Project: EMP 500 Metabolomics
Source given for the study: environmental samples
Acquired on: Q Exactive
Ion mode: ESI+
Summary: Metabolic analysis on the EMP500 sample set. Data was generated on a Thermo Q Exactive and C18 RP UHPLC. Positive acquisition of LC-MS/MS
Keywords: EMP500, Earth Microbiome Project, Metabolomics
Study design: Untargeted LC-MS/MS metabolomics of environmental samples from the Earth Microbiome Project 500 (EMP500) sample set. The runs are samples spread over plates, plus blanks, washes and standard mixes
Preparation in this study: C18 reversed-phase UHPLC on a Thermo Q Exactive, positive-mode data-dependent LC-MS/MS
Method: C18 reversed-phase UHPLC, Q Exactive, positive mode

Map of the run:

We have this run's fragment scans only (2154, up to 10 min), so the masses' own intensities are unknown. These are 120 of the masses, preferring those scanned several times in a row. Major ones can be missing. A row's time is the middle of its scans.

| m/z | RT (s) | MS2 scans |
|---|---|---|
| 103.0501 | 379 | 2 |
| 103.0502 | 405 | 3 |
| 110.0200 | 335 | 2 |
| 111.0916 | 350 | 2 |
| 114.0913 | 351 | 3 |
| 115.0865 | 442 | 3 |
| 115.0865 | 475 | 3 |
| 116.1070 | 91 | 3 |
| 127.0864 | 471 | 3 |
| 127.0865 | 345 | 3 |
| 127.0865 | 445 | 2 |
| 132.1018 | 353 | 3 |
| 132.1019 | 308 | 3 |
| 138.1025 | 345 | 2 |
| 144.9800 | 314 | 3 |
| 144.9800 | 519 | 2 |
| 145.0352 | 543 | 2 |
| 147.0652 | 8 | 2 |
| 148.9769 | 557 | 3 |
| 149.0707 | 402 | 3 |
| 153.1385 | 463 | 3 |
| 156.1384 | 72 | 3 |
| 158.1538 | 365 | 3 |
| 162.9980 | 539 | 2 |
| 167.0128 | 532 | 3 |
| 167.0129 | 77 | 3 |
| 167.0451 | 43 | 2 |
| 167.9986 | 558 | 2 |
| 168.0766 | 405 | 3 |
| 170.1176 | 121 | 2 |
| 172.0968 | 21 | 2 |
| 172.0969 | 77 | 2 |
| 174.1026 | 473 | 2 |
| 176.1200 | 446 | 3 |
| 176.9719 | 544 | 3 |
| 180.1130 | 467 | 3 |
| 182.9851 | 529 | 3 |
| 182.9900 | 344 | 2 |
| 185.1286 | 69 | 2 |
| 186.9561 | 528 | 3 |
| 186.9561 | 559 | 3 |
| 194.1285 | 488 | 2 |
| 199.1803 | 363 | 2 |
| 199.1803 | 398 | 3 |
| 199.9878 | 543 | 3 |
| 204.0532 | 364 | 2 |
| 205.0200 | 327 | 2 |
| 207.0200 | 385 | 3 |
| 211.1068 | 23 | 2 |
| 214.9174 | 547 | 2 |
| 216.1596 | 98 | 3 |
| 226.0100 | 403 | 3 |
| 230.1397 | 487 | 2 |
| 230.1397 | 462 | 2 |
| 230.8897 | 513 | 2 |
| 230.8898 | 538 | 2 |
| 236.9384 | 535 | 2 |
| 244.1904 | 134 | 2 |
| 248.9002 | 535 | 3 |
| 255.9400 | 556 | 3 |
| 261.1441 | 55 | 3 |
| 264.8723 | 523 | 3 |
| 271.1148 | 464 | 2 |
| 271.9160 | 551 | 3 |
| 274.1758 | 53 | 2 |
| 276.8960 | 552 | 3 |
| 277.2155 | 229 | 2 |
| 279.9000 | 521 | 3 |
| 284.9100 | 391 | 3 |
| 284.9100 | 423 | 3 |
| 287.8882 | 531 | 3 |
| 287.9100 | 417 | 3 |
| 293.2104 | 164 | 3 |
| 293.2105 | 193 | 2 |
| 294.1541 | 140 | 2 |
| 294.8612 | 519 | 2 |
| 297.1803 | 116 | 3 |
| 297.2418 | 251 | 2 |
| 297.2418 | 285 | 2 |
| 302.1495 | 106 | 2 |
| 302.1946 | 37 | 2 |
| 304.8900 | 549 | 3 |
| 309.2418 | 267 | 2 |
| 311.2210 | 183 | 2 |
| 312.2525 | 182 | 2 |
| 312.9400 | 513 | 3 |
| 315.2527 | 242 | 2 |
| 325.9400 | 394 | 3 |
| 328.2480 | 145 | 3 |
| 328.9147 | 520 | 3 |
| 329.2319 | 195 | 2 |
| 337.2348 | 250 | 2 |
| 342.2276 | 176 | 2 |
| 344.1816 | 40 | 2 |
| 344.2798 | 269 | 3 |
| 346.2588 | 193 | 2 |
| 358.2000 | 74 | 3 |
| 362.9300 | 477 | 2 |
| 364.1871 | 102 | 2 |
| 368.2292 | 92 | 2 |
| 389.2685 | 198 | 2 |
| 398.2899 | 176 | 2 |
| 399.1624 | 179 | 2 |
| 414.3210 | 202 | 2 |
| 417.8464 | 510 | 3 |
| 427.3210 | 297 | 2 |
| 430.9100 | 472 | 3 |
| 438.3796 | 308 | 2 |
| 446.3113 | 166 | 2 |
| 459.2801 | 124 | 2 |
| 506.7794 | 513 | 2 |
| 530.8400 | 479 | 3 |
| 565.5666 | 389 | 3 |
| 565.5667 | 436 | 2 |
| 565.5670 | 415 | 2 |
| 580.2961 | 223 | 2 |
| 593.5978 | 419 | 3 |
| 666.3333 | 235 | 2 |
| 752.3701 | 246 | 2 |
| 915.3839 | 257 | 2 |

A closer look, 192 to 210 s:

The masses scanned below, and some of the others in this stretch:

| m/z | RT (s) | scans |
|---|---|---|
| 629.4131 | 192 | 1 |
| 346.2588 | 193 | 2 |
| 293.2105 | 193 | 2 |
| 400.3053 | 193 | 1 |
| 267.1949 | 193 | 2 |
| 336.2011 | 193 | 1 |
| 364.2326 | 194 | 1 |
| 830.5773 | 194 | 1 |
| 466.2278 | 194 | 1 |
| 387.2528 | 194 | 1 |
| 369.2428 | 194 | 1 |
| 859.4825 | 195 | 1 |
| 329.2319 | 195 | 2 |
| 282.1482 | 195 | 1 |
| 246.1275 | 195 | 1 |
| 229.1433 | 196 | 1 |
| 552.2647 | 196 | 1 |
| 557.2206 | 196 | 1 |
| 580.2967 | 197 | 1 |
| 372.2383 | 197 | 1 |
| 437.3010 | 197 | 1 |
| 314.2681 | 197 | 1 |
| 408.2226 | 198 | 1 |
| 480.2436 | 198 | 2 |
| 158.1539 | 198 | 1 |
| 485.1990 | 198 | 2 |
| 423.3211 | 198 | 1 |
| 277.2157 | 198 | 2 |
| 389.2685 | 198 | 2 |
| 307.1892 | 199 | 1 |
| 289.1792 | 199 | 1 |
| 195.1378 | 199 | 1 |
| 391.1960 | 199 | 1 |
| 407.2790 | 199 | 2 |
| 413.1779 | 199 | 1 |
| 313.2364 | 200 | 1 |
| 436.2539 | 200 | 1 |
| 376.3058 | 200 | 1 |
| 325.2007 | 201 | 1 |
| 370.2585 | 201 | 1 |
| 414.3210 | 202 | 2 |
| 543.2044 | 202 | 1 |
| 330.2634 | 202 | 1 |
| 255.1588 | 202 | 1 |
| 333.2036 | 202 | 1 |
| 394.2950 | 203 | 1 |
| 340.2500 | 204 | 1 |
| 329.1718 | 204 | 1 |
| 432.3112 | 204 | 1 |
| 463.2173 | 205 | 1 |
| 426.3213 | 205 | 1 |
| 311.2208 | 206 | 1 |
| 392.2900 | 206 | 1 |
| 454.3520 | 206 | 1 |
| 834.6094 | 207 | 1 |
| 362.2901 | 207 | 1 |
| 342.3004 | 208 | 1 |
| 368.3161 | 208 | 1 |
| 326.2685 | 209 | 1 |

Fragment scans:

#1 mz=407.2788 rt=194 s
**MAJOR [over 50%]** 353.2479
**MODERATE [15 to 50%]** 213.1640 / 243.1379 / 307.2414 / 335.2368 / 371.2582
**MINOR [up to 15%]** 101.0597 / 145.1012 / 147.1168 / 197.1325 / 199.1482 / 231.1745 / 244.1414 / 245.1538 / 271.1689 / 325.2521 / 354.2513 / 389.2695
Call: 3-alpha-7-beta-12-keto, C24H38O5, [M+H]+, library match (level 2). SMILES CC(CCC(=O)O)C1CCC2C3C(O)CC4CC(O)CCC4(C)C3CC(=O)C12C.
Annotated peaks:
389.2695 C24H37O4+ loss of H2O
371.2582 C24H35O3+ loss of 2 H2O
353.2479 C24H33O2+ loss of 3 H2O
335.2368 C24H31O+
325.2521 C23H33O+
307.2414 C23H31+
245.1538 C16H21O2+
231.1745 C16H23O+
213.1640 C16H21+
199.1482 C15H19+
197.1325 C15H17+
147.1168 C11H15+
145.1012 C11H13+

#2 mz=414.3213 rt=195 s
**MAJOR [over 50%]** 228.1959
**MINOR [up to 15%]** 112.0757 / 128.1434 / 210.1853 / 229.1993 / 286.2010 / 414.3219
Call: Ion formula C23H44NO5+; adduct and structure open. A better scan would help confirm this.
Annotated peaks:
414.3219 C23H44NO5+ precursor
286.2010 C15H28NO4+
228.1959 C13H26NO2+
210.1853 C13H24NO+
128.1434 C8H18N+
112.0757 C6H10NO+

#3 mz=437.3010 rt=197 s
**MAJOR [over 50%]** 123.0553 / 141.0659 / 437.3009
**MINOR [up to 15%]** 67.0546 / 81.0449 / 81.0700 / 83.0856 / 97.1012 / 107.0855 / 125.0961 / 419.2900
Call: C24H41N2O5+; most likely C24H40N2O5 as [M+H]+. No structure assigned.
Annotated peaks:
437.3009 C24H41N2O5+ precursor
419.2900 C24H39N2O4+ loss of H2O
141.0659 C6H9N2O2+
125.0961 C8H13O+
123.0553 C6H7N2O+
107.0855 C8H11+
97.1012 C7H13+
83.0856 C6H11+
81.0700 C6H9+
81.0449 C4H5N2+
67.0546 C5H7+

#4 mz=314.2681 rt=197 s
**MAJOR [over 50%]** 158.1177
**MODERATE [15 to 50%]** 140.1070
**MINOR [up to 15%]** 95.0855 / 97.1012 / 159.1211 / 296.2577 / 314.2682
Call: Ion formula C18H36NO3+; adduct and structure open.
Annotated peaks:
314.2682 C18H36NO3+ precursor
296.2577 C18H34NO2+ loss of H2O
158.1177 C8H16NO2+
140.1070 C8H14NO+
97.1012 C7H13+
95.0855 C7H11+

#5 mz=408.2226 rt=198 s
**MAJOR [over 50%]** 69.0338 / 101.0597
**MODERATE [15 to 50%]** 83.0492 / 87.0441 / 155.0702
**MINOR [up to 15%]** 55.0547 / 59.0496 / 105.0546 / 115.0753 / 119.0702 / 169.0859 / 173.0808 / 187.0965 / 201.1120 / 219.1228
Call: C18H34NO9+; most likely C18H30O9 as [M+NH4]+. No structure assigned.
Annotated peaks:
219.1228 C10H19O5+
201.1120 C10H17O4+
187.0965 C9H15O4+
173.0808 C8H13O4+
169.0859 C9H13O3+
155.0702 C8H11O3+
119.0702 C5H11O3+
115.0753 C6H11O2+
105.0546 C4H9O3+
101.0597 C5H9O2+
87.0441 C4H7O2+
83.0492 C5H7O+
69.0338 C4H5O+
59.0496 C3H7O+
55.0547 C4H7+

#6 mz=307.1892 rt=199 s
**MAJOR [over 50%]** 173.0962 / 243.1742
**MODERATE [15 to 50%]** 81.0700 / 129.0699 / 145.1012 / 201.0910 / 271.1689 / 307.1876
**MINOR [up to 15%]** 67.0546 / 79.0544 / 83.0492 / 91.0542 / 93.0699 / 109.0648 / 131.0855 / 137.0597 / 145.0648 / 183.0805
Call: Ion formula C18H27O4+; adduct and structure open.
Annotated peaks:
307.1876 C18H27O4+ precursor
271.1689 C18H23O2+ loss of 2 H2O
243.1742 C17H23O+ loss of CH2O2 + H2O
173.0962 C12H13O+
145.1012 C11H13+
145.0648 C10H9O+
137.0597 C8H9O2+
131.0855 C10H11+
129.0699 C10H9+
109.0648 C7H9O+
93.0699 C7H9+
91.0542 C7H7+
83.0492 C5H7O+
81.0700 C6H9+
79.0544 C6H7+
67.0546 C5H7+
Structure candidates for C18H26O4 [M+H]+, most likely first:
0.07 CCC=CCC1=C(C=CC(O)CCCCC(=O)O)CCC1=O
0.06 CCC=CCC1=C(C=CC(O)CCCCC(=O)O)C(=O)CC1
0.05 CCC=CCC(O)C=CC1=C(CCCCC(=O)O)CCC1=O
0.82 none of these

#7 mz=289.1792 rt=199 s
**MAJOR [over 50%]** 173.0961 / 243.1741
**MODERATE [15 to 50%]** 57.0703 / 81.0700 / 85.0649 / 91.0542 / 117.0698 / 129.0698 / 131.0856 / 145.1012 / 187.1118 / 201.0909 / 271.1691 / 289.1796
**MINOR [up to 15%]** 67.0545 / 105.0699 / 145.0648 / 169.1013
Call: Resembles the [M+H-2H2O]+ spectrum of Prostaglandin E2 (CCCCCC(O)C=CC1C(O)CC(=O)C1CC=CCCCC(=O)O, m/z 317.2111); the precursor differs by -C2H4. Ion formula C18H25O3+. Treat the relationship as a lead only.
Annotated peaks:
289.1796 C18H25O3+ precursor
271.1691 C18H23O2+ loss of H2O
243.1741 C17H23O+ loss of CH2O2
187.1118 C13H15O+
173.0961 C12H13O+
169.1013 C13H13+
145.1012 C11H13+
145.0648 C10H9O+
131.0856 C10H11+
129.0698 C10H9+
117.0698 C9H9+
105.0699 C8H9+
91.0542 C7H7+
81.0700 C6H9+
67.0545 C5H7+
57.0703 C4H9+

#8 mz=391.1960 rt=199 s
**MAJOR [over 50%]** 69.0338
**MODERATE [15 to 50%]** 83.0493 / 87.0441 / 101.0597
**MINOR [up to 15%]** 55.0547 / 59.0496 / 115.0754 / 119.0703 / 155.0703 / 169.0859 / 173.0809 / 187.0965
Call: Elutes with scan 5, and the two masses fit one molecule, C18H30O9, as [M+NH4]+ there and [M+H]+ here. That would make the ion C18H31O9+.
Annotated peaks:
187.0965 C9H15O4+
173.0809 C8H13O4+
169.0859 C9H13O3+
155.0703 C8H11O3+
119.0703 C5H11O3+
115.0754 C6H11O2+
101.0597 C5H9O2+
87.0441 C4H7O2+
83.0493 C5H7O+
69.0338 C4H5O+
59.0496 C3H7O+
55.0547 C4H7+

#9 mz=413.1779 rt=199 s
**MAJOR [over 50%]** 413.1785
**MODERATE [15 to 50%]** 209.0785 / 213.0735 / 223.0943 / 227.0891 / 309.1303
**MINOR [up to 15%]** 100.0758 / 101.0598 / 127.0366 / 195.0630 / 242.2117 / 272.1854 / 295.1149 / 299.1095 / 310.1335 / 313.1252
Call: Elutes with scan 5, and together they fit one molecule, C18H30O9, as [M+NH4]+ there and [M+Na]+ here. The ion is then C18H30NaO9+.
Annotated peaks:
413.1785 C18H30NaO9+ precursor
313.1252 C13H22NaO7+
309.1303 C14H22NaO6+
299.1095 C12H20NaO7+
295.1149 C13H20NaO6+
227.0891 C9H16NaO5+
223.0943 C10H16NaO4+
213.0735 C8H14NaO5+
209.0785 C9H14NaO4+
195.0630 C8H12NaO4+
127.0366 C4H8NaO3+
101.0598 C5H9O2+
Structure candidates for C18H30O9 [M+Na]+, most likely first:
0.19 CCOC(=O)CC(C)OC(=O)CC(C)OC(=O)CC(C)OC(=O)CC(C)O (in silico)
0.81 none of these

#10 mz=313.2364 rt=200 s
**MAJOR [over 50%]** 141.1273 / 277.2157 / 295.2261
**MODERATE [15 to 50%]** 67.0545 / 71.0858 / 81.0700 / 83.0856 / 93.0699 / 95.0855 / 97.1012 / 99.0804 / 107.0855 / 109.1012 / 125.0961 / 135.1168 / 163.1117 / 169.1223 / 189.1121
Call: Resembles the [M+H-H2O]+ spectrum of FA 18:2;O3 (m/z 311.2217); the precursor differs by +H2. Ion formula C18H33O4+. The scaffold is a hypothesis.
Annotated peaks:
295.2261 C18H31O3+ loss of H2O
277.2157 C18H29O2+ loss of 2 H2O
163.1117 C11H15O+
135.1168 C10H15+
125.0961 C8H13O+
109.1012 C8H13+
107.0855 C8H11+
99.0804 C6H11O+
97.1012 C7H13+
95.0855 C7H11+
93.0699 C7H9+
83.0856 C6H11+
81.0700 C6H9+
71.0858 C5H11+
67.0545 C5H7+

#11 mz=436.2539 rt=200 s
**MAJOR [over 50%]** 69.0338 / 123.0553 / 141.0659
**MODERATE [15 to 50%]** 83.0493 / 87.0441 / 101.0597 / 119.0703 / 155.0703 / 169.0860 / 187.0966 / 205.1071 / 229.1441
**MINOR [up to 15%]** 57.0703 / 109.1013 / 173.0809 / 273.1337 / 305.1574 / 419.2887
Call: C20H38NO9+; most likely C20H34O9 as [M+NH4]+. No structure assigned.
Annotated peaks:
273.1337 C13H21O6+
229.1441 C12H21O4+
205.1071 C9H17O5+
187.0966 C9H15O4+
173.0809 C8H13O4+
169.0860 C9H13O3+
155.0703 C8H11O3+
119.0703 C5H11O3+
109.1013 C8H13+
101.0597 C5H9O2+
87.0441 C4H7O2+
83.0493 C5H7O+
69.0338 C4H5O+
57.0703 C4H9+

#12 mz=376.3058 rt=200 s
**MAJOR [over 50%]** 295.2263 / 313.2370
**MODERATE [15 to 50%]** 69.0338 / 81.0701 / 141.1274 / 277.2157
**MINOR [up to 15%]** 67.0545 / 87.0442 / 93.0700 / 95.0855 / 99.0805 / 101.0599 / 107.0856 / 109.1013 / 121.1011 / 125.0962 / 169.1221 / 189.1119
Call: C20H42NO5+; most likely C20H38O5 as [M+NH4]+. No structure assigned.
Annotated peaks:
313.2370 C18H33O4+
295.2263 C18H31O3+
277.2157 C18H29O2+
189.1119 C9H17O4+
169.1221 C10H17O2+
141.1274 C9H17O+
125.0962 C8H13O+
121.1011 C9H13+
109.1013 C8H13+
107.0856 C8H11+
101.0599 C5H9O2+
99.0805 C6H11O+
95.0855 C7H11+
93.0700 C7H9+
87.0442 C4H7O2+
81.0701 C6H9+
69.0338 C4H5O+
67.0545 C5H7+

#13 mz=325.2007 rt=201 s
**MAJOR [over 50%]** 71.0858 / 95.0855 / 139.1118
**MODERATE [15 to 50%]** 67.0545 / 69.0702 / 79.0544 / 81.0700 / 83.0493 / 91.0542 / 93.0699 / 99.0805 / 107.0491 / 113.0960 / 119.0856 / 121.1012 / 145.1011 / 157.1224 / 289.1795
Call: Ion formula C18H29O5+; adduct and structure open.
Annotated peaks:
289.1795 C18H25O3+ loss of 2 H2O
157.1224 C9H17O2+
145.1011 C11H13+
139.1118 C9H15O+
121.1012 C9H13+
119.0856 C9H11+
113.0960 C7H13O+
107.0491 C7H7O+
99.0805 C6H11O+
95.0855 C7H11+
93.0699 C7H9+
91.0542 C7H7+
83.0493 C5H7O+
81.0700 C6H9+
79.0544 C6H7+
71.0858 C5H11+
69.0702 C5H9+
67.0545 C5H7+

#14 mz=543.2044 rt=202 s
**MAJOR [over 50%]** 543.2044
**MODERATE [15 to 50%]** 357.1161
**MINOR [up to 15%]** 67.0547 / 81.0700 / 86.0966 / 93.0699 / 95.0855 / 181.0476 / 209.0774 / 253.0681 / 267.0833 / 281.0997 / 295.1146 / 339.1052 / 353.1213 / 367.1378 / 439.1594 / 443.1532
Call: By mass alone: 95.0855 C7H11+, 93.0699 C7H9+, 86.0966 C5H12N+, 81.0700 C6H9+, 67.0547 C5H7+. Often a marker: 86.0966 (leucine or isoleucine immonium); isomers are possible.

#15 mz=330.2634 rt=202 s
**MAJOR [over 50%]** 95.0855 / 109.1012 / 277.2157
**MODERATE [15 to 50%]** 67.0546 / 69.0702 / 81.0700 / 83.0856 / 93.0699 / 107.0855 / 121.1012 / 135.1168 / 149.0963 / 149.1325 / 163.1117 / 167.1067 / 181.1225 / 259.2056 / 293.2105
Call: C18H36NO4+; most likely C18H32O4 as [M+NH4]+. No structure assigned.
Annotated peaks:
277.2157 C18H29O2+ loss of 2 H2O + NH3
259.2056 C18H27O+
181.1225 C11H17O2+
167.1067 C10H15O2+
163.1117 C11H15O+
149.1325 C11H17+
149.0963 C10H13O+
135.1168 C10H15+
121.1012 C9H13+
109.1012 C8H13+
107.0855 C8H11+
95.0855 C7H11+
93.0699 C7H9+
83.0856 C6H11+
81.0700 C6H9+
69.0702 C5H9+
67.0546 C5H7+

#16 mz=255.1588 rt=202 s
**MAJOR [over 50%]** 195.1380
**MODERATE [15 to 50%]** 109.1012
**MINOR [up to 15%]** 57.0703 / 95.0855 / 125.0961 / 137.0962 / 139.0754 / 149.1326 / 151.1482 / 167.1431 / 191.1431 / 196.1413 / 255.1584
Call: Ion formula C14H23O4+; adduct and structure open.
Annotated peaks:
255.1584 C14H23O4+ precursor
195.1380 C12H19O2+ loss of C2H4O2
191.1431 C13H19O+ loss of CH2O2 + H2O
167.1431 C11H19O+ loss of C3H4O3
151.1482 C11H19+
149.1326 C11H17+
139.0754 C8H11O2+
137.0962 C9H13O+
125.0961 C8H13O+
109.1012 C8H13+
95.0855 C7H11+
57.0703 C4H9+

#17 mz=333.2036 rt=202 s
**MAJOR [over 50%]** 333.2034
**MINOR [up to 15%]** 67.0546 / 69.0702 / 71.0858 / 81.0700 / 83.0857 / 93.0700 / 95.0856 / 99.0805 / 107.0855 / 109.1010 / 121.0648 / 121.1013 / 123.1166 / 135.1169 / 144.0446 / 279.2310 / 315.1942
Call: Ion formula C18H30NaO4+; adduct and structure open. Another ion of the same compound would help confirm this.
Annotated peaks:
333.2034 C18H30NaO4+ precursor
315.1942 C18H28NaO3+ loss of H2O
135.1169 C10H15+
123.1166 C9H15+
121.1013 C9H13+
121.0648 C8H9O+
109.1010 C8H13+
107.0855 C8H11+
99.0805 C6H11O+
95.0856 C7H11+
93.0700 C7H9+
83.0857 C6H11+
81.0700 C6H9+
71.0858 C5H11+
69.0702 C5H9+
67.0546 C5H7+

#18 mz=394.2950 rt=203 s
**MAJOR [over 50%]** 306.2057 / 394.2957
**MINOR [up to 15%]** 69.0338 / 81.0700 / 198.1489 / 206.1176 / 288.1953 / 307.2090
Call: Ion formula probably C23H40NO4+.
Annotated peaks:
394.2957 C23H40NO4+ precursor
306.2057 C18H28NO3+ loss of C5H12O
206.1176 C12H16NO2+
198.1489 C11H20NO2+
81.0700 C6H9+
69.0338 C4H5O+

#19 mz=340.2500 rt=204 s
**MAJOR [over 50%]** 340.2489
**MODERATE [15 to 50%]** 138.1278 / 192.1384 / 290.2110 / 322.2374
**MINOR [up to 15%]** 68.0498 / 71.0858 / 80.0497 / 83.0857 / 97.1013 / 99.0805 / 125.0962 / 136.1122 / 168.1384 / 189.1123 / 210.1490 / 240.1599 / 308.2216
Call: Ion formula C19H34NO4+; adduct and structure open.
Annotated peaks:
340.2489 C19H34NO4+ precursor
322.2374 C19H32NO3+ loss of H2O
308.2216 C18H30NO3+ loss of CH4O
290.2110 C18H28NO2+
240.1599 C13H22NO3+
210.1490 C12H20NO2+
192.1384 C12H18NO+
189.1123 C9H17O4+
168.1384 C10H18NO+
138.1278 C9H16N+
136.1122 C9H14N+
125.0962 C8H13O+
99.0805 C6H11O+
97.1013 C7H13+
83.0857 C6H11+
80.0497 C5H6N+
71.0858 C5H11+
68.0498 C4H6N+

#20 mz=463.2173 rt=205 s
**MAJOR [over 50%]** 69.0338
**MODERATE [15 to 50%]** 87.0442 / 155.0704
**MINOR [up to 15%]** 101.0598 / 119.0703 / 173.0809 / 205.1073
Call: Ion formula C21H35O11+; adduct and structure open.
Annotated peaks:
205.1073 C9H17O5+
173.0809 C8H13O4+
155.0704 C8H11O3+
119.0703 C5H11O3+
101.0598 C5H9O2+
87.0442 C4H7O2+
69.0338 C4H5O+

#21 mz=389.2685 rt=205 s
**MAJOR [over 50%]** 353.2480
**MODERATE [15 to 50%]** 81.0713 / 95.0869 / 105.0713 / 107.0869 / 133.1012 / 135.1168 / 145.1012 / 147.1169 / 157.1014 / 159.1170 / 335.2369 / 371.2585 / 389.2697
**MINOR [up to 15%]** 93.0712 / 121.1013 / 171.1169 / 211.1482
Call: Comes out with scan 1, and together they fit one molecule, C24H38O5, as [M+H]+ there and [M+H-H2O]+ here. That would make the ion C24H37O4+.
Annotated peaks:
389.2697 C24H37O4+ precursor
371.2585 C24H35O3+ loss of H2O
353.2480 C24H33O2+ loss of 2 H2O
335.2369 C24H31O+ loss of 3 H2O
211.1482 C16H19+
171.1169 C13H15+
159.1170 C12H15+
157.1014 C12H13+
147.1169 C11H15+
145.1012 C11H13+
135.1168 C10H15+
133.1012 C10H13+
121.1013 C9H13+

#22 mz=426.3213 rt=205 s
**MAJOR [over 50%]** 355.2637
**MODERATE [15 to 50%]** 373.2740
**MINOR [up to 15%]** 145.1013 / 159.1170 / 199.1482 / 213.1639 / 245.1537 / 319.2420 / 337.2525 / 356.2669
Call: Neutral formula C24H40O5 ([M+NH4]+); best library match cholic acid, SMILES CC(CCC(=O)O)C1CCC2C3C(O)CC4CC(O)CCC4(C)C3CC(O)C12C.
Annotated peaks:
373.2740 C24H37O3+ loss of 2 H2O + NH3
355.2637 C24H35O2+
337.2525 C24H33O+
213.1639 C16H21+
199.1482 C15H19+
159.1170 C12H15+
145.1013 C11H13+

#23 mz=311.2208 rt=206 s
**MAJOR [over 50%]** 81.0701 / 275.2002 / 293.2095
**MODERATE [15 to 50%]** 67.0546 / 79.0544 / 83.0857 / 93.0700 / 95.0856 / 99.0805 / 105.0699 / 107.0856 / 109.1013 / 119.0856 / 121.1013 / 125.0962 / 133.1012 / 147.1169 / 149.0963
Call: Ion formula C18H31O4+; adduct and structure open.
Annotated peaks:
275.2002 C18H27O2+ loss of 2 H2O
149.0963 C10H13O+
147.1169 C11H15+
133.1012 C10H13+
125.0962 C8H13O+
121.1013 C9H13+
119.0856 C9H11+
109.1013 C8H13+
107.0856 C8H11+
105.0699 C8H9+
99.0805 C6H11O+
95.0856 C7H11+
93.0700 C7H9+
83.0857 C6H11+
81.0701 C6H9+
79.0544 C6H7+
67.0546 C5H7+

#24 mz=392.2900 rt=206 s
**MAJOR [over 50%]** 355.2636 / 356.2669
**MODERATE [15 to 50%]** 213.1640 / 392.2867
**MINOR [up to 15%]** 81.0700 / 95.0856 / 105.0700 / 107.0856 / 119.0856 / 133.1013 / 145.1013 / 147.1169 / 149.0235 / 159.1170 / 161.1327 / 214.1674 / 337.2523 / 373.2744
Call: By mass alone: 161.1327 C12H17+, 159.1170 C12H15+, 147.1169 C11H15+, 145.1013 C11H13+, 133.1013 C10H13+, 119.0856 C9H11+, 107.0856 C8H11+, 105.0700 C8H9+, 95.0856 C7H11+, 81.0700 C6H9+.

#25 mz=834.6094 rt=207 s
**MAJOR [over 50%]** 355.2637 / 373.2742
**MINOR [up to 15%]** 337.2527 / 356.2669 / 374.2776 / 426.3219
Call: Elutes with scan 22, and the two masses fit one molecule, C24H40O5, as [M+NH4]+ there and [2M+NH4]+ here. That would make the ion C48H84NO10+.
Annotated peaks:
426.3219 C24H44NO5+
373.2742 C24H37O3+
355.2637 C24H35O2+
337.2527 C24H33O+

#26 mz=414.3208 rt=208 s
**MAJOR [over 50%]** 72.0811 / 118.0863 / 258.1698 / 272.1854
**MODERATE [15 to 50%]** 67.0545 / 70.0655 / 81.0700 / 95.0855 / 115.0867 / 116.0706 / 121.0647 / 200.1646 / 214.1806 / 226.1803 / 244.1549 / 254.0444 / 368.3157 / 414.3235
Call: C23H44NO5+; most likely C23H43NO5 as [M+H]+. No structure assigned.
Annotated peaks:
414.3235 C23H44NO5+ precursor
368.3157 C22H42NO3+ loss of CH2O2
272.1854 C14H26NO4+
258.1698 C13H24NO4+
244.1549 C12H22NO4+
226.1803 C13H24NO2+
214.1806 C12H24NO2+
200.1646 C11H22NO2+
121.0647 C8H9O+
118.0863 C5H12NO2+
116.0706 C5H10NO2+
95.0855 C7H11+
81.0700 C6H9+
72.0811 C4H10N+
70.0655 C4H8N+
67.0545 C5H7+

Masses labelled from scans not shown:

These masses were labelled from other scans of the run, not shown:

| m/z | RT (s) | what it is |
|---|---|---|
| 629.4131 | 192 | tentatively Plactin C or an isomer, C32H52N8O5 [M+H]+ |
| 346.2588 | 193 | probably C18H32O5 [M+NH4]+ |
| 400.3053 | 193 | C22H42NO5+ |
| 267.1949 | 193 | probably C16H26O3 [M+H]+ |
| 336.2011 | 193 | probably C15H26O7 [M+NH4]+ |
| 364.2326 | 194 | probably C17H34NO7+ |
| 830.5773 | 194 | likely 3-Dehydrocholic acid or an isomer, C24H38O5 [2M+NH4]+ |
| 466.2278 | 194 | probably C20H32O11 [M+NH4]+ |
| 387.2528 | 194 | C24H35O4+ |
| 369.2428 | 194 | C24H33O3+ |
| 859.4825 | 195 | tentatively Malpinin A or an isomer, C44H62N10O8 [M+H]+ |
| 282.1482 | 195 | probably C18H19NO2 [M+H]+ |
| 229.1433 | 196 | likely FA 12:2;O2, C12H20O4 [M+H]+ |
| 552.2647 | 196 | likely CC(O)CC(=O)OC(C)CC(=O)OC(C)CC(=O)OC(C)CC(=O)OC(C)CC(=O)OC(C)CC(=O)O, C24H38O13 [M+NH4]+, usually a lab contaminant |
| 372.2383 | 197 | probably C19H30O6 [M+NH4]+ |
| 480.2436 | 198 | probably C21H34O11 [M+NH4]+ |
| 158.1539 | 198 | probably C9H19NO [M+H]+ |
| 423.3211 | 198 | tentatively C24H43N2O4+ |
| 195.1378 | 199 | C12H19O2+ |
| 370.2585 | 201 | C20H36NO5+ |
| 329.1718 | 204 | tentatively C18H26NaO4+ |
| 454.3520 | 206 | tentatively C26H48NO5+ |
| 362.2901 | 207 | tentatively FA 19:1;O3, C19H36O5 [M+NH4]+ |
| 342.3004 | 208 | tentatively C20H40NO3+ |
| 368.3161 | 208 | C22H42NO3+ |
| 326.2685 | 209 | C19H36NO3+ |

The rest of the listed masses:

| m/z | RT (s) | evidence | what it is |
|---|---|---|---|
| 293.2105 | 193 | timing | probably [M+H-2H2O]+ of the molecule that gives 346.2588 (C18H32O5) |
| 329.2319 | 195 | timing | probably [M+H]+ of the molecule that gives 346.2588 (C18H32O5) |
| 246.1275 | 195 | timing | probably [M+H-2H2O]+ of the molecule that gives 282.1482 (C18H19NO2) |
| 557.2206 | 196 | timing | probably [M+Na]+ of the molecule that gives 552.2647 (C24H38O13), usually a lab contaminant |
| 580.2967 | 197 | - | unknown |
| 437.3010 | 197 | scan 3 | probably C24H40N2O5 [M+H]+ |
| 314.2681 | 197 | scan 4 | C18H36NO3+ |
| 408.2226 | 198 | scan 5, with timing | probably [M+NH4]+ of the molecule that gives 391.1960 (C18H30O9) |
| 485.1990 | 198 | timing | probably [M+Na]+ of the molecule that gives 480.2436 (C21H34O11) |
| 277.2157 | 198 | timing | probably [M+H-2H2O]+ of the molecule that gives 330.2634 (C18H32O4) |
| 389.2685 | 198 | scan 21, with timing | probably [M+H-H2O]+ of the molecule that gives 407.2790 (putatively 3-alpha-7-beta-12-keto) |
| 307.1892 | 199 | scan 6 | C18H27O4+ |
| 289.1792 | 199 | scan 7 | C18H25O3+ |
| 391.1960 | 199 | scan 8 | probably C18H30O9 [M+H]+ |
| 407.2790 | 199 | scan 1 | putatively 3-alpha-7-beta-12-keto, C24H38O5 [M+H]+ |
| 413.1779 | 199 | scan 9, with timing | probably [M+Na]+ of the molecule that gives 391.1960 (C18H30O9) |
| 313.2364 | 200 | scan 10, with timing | probably [M+H]+ of the molecule that gives 330.2634 (C18H32O4) |
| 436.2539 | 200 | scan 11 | probably C20H34O9 [M+NH4]+ |
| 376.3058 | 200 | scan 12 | probably C20H38O5 [M+NH4]+ |
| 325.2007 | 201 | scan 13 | C18H29O5+ |
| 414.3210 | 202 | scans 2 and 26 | probably C23H43NO5 [M+H]+ |
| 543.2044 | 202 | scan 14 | unknown |
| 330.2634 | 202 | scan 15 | probably C18H32O4 [M+NH4]+ |
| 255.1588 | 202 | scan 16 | C14H23O4+ |
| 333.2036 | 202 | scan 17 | probably C18H30NaO4+ |
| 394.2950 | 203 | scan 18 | tentatively C23H40NO4+ |
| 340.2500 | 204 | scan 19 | C19H34NO4+ |
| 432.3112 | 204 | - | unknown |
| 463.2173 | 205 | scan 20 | C21H35O11+ |
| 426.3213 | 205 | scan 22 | putatively cholic acid, C24H40O5 [M+NH4]+ |
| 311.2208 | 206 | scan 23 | C18H31O4+ |
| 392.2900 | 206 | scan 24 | unknown |
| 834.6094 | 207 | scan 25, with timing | probably [2M+NH4]+ of the molecule that gives 426.3213 (putatively cholic acid) |

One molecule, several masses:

- At 193 s, 3 masses probably come from one molecule, C18H32O5: 346.2588 [M+NH4]+, 329.2319 [M+H]+ and 293.2105 [M+H-2H2O]+.
- At 195 s, 2 masses probably come from one molecule, C18H19NO2: 282.1482 [M+H]+ and 246.1275 [M+H-2H2O]+.
- At 196 s, 2 masses probably come from one molecule, likely CC(O)CC(=O)OC(C)CC(=O)OC(C)CC(=O)OC(C)CC(=O)OC(C)CC(=O)OC(C)CC(=O)O (C24H38O13), usually a lab contaminant: 552.2647 [M+NH4]+ and 557.2206 [M+Na]+.
- At 198 s, 2 masses probably come from one molecule, C21H34O11: 480.2436 [M+NH4]+ and 485.1990 [M+Na]+.
- At 199 s, 3 masses probably come from one molecule, C18H30O9: 391.1960 [M+H]+, 413.1779 [M+Na]+ and 408.2226 [M+NH4]+.
- At 199 s, 2 masses probably come from one molecule, putatively 3-alpha-7-beta-12-keto (C24H38O5): 407.2790 [M+H]+ and 389.2685 [M+H-H2O]+.
- At 202 s, 3 masses probably come from one molecule, C18H32O4: 330.2634 [M+NH4]+, 313.2364 [M+H]+ and 277.2157 [M+H-2H2O]+.
- At 205 s, 2 masses probably come from one molecule, putatively cholic acid (C24H40O5): 426.3213 [M+NH4]+ and 834.6094 [2M+NH4]+.